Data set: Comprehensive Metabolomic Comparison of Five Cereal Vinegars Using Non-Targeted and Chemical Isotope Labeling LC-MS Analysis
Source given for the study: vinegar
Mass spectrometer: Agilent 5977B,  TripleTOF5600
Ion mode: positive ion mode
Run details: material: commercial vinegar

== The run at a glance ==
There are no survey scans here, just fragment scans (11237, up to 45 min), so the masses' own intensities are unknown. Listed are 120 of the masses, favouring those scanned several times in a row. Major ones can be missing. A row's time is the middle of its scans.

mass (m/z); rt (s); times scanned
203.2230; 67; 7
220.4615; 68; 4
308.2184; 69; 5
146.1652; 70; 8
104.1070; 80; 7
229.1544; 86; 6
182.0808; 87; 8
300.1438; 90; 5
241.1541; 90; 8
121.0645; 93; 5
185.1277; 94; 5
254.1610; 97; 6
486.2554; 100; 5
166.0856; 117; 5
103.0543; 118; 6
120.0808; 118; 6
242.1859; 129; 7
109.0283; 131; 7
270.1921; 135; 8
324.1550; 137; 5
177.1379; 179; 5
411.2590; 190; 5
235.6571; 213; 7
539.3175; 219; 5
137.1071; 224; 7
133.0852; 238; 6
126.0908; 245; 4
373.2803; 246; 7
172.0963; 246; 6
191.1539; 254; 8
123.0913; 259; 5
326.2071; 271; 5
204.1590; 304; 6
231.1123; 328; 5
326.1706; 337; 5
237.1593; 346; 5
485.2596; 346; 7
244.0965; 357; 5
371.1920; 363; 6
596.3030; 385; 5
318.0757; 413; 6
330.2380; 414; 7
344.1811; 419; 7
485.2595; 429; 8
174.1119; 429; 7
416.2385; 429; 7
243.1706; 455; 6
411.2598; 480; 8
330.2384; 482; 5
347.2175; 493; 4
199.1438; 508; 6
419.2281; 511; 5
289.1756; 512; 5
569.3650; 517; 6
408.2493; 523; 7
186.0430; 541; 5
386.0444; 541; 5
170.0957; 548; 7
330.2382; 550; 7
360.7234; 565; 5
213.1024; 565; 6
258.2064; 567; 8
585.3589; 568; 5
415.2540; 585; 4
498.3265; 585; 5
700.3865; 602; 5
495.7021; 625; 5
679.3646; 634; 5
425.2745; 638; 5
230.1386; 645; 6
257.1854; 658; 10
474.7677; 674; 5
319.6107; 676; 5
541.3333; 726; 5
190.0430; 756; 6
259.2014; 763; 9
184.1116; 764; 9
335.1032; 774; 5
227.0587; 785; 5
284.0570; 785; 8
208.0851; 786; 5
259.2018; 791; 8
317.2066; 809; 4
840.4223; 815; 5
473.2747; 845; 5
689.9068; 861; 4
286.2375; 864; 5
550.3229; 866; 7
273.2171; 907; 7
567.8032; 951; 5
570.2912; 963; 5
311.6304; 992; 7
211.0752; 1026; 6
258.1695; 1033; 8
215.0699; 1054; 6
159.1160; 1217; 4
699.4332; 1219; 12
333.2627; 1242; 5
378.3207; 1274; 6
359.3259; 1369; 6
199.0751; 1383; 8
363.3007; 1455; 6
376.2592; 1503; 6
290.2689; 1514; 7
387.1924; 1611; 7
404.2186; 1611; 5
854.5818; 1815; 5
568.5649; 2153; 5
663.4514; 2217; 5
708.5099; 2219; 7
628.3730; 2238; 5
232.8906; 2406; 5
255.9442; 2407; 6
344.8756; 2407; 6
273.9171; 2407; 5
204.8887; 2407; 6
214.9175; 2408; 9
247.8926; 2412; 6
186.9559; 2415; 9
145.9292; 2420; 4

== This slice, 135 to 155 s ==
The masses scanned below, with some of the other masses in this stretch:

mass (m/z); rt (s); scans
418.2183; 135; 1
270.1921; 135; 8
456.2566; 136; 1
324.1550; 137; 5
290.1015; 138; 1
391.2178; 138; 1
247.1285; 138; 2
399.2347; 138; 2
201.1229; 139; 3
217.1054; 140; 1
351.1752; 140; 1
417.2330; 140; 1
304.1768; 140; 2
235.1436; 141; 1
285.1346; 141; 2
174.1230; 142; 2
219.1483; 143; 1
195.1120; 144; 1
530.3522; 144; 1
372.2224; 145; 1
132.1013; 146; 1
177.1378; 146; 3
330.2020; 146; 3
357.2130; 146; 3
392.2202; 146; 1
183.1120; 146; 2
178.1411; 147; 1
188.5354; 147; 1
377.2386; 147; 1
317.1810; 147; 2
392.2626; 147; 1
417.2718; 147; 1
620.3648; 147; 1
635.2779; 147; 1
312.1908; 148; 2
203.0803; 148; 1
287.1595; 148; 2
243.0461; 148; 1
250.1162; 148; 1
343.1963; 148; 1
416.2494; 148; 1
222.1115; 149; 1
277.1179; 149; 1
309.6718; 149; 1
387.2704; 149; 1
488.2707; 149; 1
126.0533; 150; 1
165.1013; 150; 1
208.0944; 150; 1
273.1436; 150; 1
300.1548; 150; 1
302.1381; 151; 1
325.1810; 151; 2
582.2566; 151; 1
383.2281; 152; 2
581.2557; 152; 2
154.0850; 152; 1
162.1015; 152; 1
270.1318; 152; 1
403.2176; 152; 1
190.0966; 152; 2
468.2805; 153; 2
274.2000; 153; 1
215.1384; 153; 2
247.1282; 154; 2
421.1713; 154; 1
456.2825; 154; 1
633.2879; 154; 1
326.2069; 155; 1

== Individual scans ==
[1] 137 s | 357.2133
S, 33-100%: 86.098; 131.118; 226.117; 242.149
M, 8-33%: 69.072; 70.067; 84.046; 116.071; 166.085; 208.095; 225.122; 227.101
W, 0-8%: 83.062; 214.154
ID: Ion C16H29N4O5+, likely [M+H]+ of C16H28N4O5; structure open. (p = 0.93).
Ranked candidates for C16H28N4O5 [M+H]+: Ile-Gln-Pro, CCC(C)C(N)C(=O)NC(CCC(N)=O)C(=O)N1CCCC1C(=O)O 29%; Leu-Gln-Pro, CC(C)CC(N)C(=O)NC(CCC(N)=O)C(=O)N1CCCC1C(=O)O 6%; not listed 65%
Assigned peaks: 84.046 C4H6NO+; 86.098 C5H12N+; 116.071 C5H10NO2+; 131.118 C6H15N2O+; 208.095 C9H12N4O2+•; 214.154 C10H20N3O2+; 242.149 C11H20N3O3+

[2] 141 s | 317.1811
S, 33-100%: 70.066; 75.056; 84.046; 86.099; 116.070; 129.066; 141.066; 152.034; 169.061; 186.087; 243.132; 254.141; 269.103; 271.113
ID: Ion C13H25N4O5+, likely [M+H]+ of C13H24N4O5; structure open. (p = 0.94).
Assigned peaks: 70.066 C4H8N+; 75.056 C2H7N2O+; 116.070 C5H10NO2+; 129.066 C5H9N2O2+; 141.066 C6H9N2O2+; 152.034 C7H6NO3+; 169.061 C7H9N2O3+; 186.087 C7H12N3O3+

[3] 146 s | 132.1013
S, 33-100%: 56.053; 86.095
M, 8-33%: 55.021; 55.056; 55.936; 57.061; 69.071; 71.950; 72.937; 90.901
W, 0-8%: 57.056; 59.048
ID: Ion formula C6H14NO2+; adduct and structure open. Some main peaks are unassigned, so the spectrum may be mixed.

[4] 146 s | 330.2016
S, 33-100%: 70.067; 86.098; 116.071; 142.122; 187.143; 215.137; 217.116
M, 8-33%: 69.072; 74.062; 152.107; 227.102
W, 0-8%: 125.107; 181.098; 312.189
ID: Best ion formula, uncertain: C15H28N3O5+. The call may need more than this one scan.

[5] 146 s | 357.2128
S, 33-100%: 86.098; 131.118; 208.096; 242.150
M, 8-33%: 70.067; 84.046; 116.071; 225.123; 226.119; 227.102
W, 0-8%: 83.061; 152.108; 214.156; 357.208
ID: Ion C16H29N4O5+, likely [M+H]+ of C16H28N4O5; structure open. (p = 0.93).
Ranked candidates for C16H28N4O5 [M+H]+: Ile-Gln-Pro, CCC(C)C(N)C(=O)NC(CCC(N)=O)C(=O)N1CCCC1C(=O)O 29%; Leu-Gln-Pro, CC(C)CC(N)C(=O)NC(CCC(N)=O)C(=O)N1CCCC1C(=O)O 6%; not listed 65%
Assigned peaks: 83.061 C4H7N2+; 116.071 C5H10NO2+; 131.118 C6H15N2O+; 152.108 C9H14NO+; 208.096 C11H14NO3+; 214.156 C10H20N3O2+; 225.123 C11H17N2O3+; 226.119 C10H16N3O3+; 227.102 C10H15N2O4+; 242.150 C11H20N3O3+

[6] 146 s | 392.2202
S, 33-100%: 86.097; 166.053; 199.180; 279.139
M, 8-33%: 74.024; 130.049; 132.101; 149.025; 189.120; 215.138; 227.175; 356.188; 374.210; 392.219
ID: Ion C17H34N3O5S+, likely [M+H]+ of C17H33N3O5S; structure open. (p = 0.97).
Assigned peaks: 74.024 C2H4NO2+; 86.097 C5H12N+; 132.101 C6H14NO2+; 199.180 C11H23N2O+; 227.175 C12H23N2O2+; 279.139 C11H23N2O4S+; 374.210 C17H32N3O4S+; 392.219 precursor

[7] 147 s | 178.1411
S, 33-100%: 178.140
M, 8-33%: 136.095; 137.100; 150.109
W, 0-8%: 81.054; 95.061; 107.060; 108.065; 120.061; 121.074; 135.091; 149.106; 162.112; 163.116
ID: Ion formula C11H17N2+; adduct and structure open. What was isolated is the M+1 isotope of that ion.

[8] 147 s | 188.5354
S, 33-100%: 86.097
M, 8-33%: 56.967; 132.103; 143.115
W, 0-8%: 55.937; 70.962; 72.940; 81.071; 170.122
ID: Not annotated.

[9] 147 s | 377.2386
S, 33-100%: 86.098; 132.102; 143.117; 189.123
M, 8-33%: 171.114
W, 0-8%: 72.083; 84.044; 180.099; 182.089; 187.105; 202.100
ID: Ion formula C16H33N4O6+; adduct and structure open. (p = 0.98). Class: Carboxylic acids and derivatives.
Assigned peaks: 84.044 C4H6NO+; 132.102 C6H14NO2+; 171.114 C8H15N2O2+; 180.099 C5H14N3O4+; 189.123 C8H17N2O3+

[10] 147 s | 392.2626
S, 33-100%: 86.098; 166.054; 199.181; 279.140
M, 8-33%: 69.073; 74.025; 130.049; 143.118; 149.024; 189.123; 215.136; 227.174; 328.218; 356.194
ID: Fragments with one fitting formula: 130.049 C5H8NO3+, 86.098 C5H12N+.

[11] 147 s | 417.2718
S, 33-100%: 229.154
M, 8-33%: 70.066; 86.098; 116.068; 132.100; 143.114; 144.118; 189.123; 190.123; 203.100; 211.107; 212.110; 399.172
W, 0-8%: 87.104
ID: Fragments with one fitting formula: 86.098 C5H12N+, 70.066 C4H8N+.

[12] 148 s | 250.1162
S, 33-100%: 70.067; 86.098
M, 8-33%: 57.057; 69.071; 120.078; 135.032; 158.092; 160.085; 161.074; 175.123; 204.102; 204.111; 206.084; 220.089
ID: Ion formula C10H17N3NaO3+; adduct and structure open. This ion alone may not settle the call. Some main peaks are unassigned, so the spectrum may be mixed.

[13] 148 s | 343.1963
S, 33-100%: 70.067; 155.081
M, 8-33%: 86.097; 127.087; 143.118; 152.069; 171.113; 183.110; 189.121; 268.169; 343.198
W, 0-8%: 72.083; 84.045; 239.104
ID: Ion C15H27N4O5+, likely [M+H]+ of C15H26N4O5; structure open. (p = 0.94).
Assigned peaks: 84.045 C4H6NO+; 86.097 C5H12N+; 127.087 C6H11N2O+; 143.118 C7H15N2O+; 155.081 C7H11N2O2+; 171.113 C8H15N2O2+; 183.110 C4H15N4O4+; 239.104 C11H15N2O4+; 343.198 precursor

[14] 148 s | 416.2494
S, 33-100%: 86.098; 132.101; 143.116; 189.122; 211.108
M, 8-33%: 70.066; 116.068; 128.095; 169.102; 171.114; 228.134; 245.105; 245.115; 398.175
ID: Ion C18H34N5O6+, likely [M+H]+ of C18H33N5O6; structure open. (p = 0.95). Class: Polypeptides.
Assigned peaks: 70.066 C4H8N+; 169.102 C13H13+; 171.114 C8H15N2O2+; 211.108 C10H15N2O3+; 228.134 C10H18N3O3+; 245.115 C10H17N2O5+

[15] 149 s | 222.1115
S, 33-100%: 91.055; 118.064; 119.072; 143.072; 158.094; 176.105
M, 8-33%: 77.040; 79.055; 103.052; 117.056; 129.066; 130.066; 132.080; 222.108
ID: Ion formula C12H16NO3+; adduct and structure open. (p = 1.00). Class: Carboxylic acids and derivatives.
Assigned peaks: 79.055 C6H7+; 91.055 C7H7+; 117.056 C5H9O3+; 130.066 C9H8N+; 132.080 C9H10N+; 143.072 C10H9N+•

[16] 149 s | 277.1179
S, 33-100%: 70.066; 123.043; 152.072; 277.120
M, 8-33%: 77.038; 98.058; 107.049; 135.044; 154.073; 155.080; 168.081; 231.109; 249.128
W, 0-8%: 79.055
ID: Tentatively JS-3, O=C1NC(Cc2ccc(O)c(O)c2)C(=O)N2CCCC12 or a related isomer (C14H16N2O4, [M+H]+). (p = 0.60).
Assigned peaks: 70.066 C4H8N+; 77.038 C6H5+; 79.055 C6H7+; 107.049 C7H7O+; 135.044 C8H7O2+; 152.072 C8H10NO2+; 154.073 C7H10N2O2+•; 168.081 C12H10N+; 277.120 precursor

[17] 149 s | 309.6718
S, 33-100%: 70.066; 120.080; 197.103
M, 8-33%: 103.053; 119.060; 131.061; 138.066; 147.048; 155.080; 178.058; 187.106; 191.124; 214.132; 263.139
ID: Fragments with one fitting formula: 70.066 C4H8N+.

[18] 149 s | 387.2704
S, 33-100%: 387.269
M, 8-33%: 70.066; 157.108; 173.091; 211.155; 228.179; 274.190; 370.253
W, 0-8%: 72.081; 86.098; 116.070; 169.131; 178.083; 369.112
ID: Fragments with one fitting formula: 116.070 C5H10NO2+, 72.081 C4H10N+, 70.066 C4H8N+.

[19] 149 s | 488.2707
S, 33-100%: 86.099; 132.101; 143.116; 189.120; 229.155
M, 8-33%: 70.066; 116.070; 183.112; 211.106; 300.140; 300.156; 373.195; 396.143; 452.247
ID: Fragments with one fitting formula: 116.070 C5H10NO2+, 70.066 C4H8N+.

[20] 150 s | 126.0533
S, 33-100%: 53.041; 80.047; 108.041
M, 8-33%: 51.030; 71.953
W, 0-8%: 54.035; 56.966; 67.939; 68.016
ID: Precursor loses CH2O2 to 80.047. Fragments with one fitting formula: 54.035 C3H4N+.

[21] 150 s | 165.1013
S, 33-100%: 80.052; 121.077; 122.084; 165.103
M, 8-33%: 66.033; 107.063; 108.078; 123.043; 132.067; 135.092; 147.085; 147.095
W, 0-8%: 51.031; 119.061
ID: Ion formula C9H13N2O+; adduct and structure open. (p = 1.00).
Assigned peaks: 66.033 C4H4N+; 119.061 C7H7N2+; 121.077 C7H9N2+; 122.084 C7H10N2+•; 132.067 C8H8N2+•; 135.092 C8H11N2+; 165.103 precursor

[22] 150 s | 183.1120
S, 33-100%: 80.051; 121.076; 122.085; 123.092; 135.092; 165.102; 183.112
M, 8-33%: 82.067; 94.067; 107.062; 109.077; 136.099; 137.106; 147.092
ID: Ion formula C9H15N2O2+; adduct and structure open. (p = 0.99).
Assigned peaks: 109.077 C6H9N2+; 121.076 C7H9N2+; 122.085 C7H10N2+•; 123.092 C7H11N2+; 135.092 C8H11N2+; 147.092 C9H11N2+; 165.102 C9H13N2O+; 183.112 precursor

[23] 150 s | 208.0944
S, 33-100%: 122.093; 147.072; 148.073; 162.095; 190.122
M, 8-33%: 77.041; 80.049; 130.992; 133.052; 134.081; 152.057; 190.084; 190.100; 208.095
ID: Precursor loses H2O to 190.084, C2H4O2 to 148.073. Fragments with one fitting formula: 134.081 C5H12NO3+.

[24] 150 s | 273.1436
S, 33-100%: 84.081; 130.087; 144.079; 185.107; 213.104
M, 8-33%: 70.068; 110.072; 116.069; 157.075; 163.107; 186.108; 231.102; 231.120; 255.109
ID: Ranked ion formulas (unconfirmed): C12H21N2O5+ 0.24. Fragments with one fitting formula: 163.107 C6H15N2O3+, 130.087 C6H12NO2+, 84.081 C5H10N+.

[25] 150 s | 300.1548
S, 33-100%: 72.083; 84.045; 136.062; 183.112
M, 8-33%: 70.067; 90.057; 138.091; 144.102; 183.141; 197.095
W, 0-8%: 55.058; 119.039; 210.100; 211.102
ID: Best ion formula, uncertain: C13H22N3O5+. This ion alone may not settle the call. (p = 0.52).
Assigned peaks: 84.045 C4H6NO+; 136.062 C4H10NO4+; 138.091 C8H12NO+; 144.102 C7H14NO2+; 183.112 C9H15N2O2+; 197.095 C12H11N3+•

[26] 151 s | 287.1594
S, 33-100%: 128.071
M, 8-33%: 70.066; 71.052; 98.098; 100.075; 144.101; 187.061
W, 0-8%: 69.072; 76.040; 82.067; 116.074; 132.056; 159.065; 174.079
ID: Ion C13H23N2O5+, likely [M+H]+ of C13H22N2O5; structure open. (p = 0.94).
Assigned peaks: 70.066 C4H8N+; 100.075 C5H10NO+; 128.071 C6H10NO2+; 144.101 C7H14NO2+; 159.065 C7H11O4+; 187.061 C8H11O5+

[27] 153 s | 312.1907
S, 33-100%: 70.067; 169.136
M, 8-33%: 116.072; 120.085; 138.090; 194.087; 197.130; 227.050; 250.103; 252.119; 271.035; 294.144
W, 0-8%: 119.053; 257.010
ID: Ion C15H26N3O4+, likely [M+H]+ of C15H25N3O4; structure open. Some main peaks are unassigned, so the spectrum may be mixed.

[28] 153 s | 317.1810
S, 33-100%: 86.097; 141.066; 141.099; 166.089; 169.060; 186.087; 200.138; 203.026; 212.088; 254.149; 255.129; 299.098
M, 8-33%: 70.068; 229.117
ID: Best ion formula, uncertain: C13H25N4O5+.

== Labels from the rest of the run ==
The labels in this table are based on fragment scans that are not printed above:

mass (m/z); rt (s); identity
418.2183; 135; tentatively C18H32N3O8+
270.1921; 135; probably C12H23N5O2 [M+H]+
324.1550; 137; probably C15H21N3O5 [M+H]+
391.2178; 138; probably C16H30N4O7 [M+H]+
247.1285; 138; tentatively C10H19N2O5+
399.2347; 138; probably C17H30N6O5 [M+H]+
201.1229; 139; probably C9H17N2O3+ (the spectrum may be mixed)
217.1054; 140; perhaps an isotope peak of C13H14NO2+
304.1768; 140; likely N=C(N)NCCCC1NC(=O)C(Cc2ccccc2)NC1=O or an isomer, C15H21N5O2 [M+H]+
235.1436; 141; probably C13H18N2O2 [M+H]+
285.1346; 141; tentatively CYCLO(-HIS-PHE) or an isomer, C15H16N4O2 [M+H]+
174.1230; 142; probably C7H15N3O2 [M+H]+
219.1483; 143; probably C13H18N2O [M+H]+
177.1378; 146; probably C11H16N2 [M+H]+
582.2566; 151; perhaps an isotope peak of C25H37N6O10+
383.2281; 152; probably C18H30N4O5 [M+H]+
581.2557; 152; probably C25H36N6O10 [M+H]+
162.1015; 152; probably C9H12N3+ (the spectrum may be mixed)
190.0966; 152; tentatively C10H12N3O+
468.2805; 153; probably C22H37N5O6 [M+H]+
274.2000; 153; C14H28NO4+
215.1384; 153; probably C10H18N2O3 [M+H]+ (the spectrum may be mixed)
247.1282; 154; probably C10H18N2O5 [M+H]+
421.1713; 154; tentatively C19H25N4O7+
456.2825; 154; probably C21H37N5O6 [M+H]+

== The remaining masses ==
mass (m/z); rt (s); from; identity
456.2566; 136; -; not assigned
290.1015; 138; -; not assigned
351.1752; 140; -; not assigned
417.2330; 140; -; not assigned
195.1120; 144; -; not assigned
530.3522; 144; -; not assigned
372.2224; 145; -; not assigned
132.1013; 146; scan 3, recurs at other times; probably C6H14NO2+ (the spectrum may be mixed) (perhaps background, or a peak's tail)
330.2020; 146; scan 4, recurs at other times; tentatively C15H28N3O5+ (perhaps background, or a peak's tail)
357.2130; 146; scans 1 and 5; probably C16H28N4O5 [M+H]+
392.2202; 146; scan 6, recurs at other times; probably C17H33N3O5S [M+H]+ (perhaps background, or a peak's tail)
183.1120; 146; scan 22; C9H15N2O2+
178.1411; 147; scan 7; perhaps an isotope peak of C11H17N2+
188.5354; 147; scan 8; not assigned
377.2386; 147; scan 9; C16H33N4O6+
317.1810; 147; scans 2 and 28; probably C13H24N4O5 [M+H]+
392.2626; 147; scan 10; not assigned
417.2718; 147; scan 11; not assigned
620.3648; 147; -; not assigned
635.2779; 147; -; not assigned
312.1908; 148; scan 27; probably C15H25N3O4 [M+H]+ (the spectrum may be mixed)
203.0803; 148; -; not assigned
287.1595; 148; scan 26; probably C13H22N2O5 [M+H]+
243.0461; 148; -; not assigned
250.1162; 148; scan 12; probably C10H17N3NaO3+ (the spectrum may be mixed)
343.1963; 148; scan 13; probably C15H26N4O5 [M+H]+
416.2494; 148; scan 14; probably C18H33N5O6 [M+H]+
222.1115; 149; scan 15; C12H16NO3+
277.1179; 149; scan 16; tentatively JS-3 or an isomer, C14H16N2O4 [M+H]+
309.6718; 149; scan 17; not assigned
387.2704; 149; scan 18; not assigned
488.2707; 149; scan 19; not assigned
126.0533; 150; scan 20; not assigned
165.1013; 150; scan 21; C9H13N2O+
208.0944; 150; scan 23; not assigned
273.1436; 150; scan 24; not assigned
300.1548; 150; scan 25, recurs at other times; tentatively C13H22N3O5+ (perhaps background, or a peak's tail)
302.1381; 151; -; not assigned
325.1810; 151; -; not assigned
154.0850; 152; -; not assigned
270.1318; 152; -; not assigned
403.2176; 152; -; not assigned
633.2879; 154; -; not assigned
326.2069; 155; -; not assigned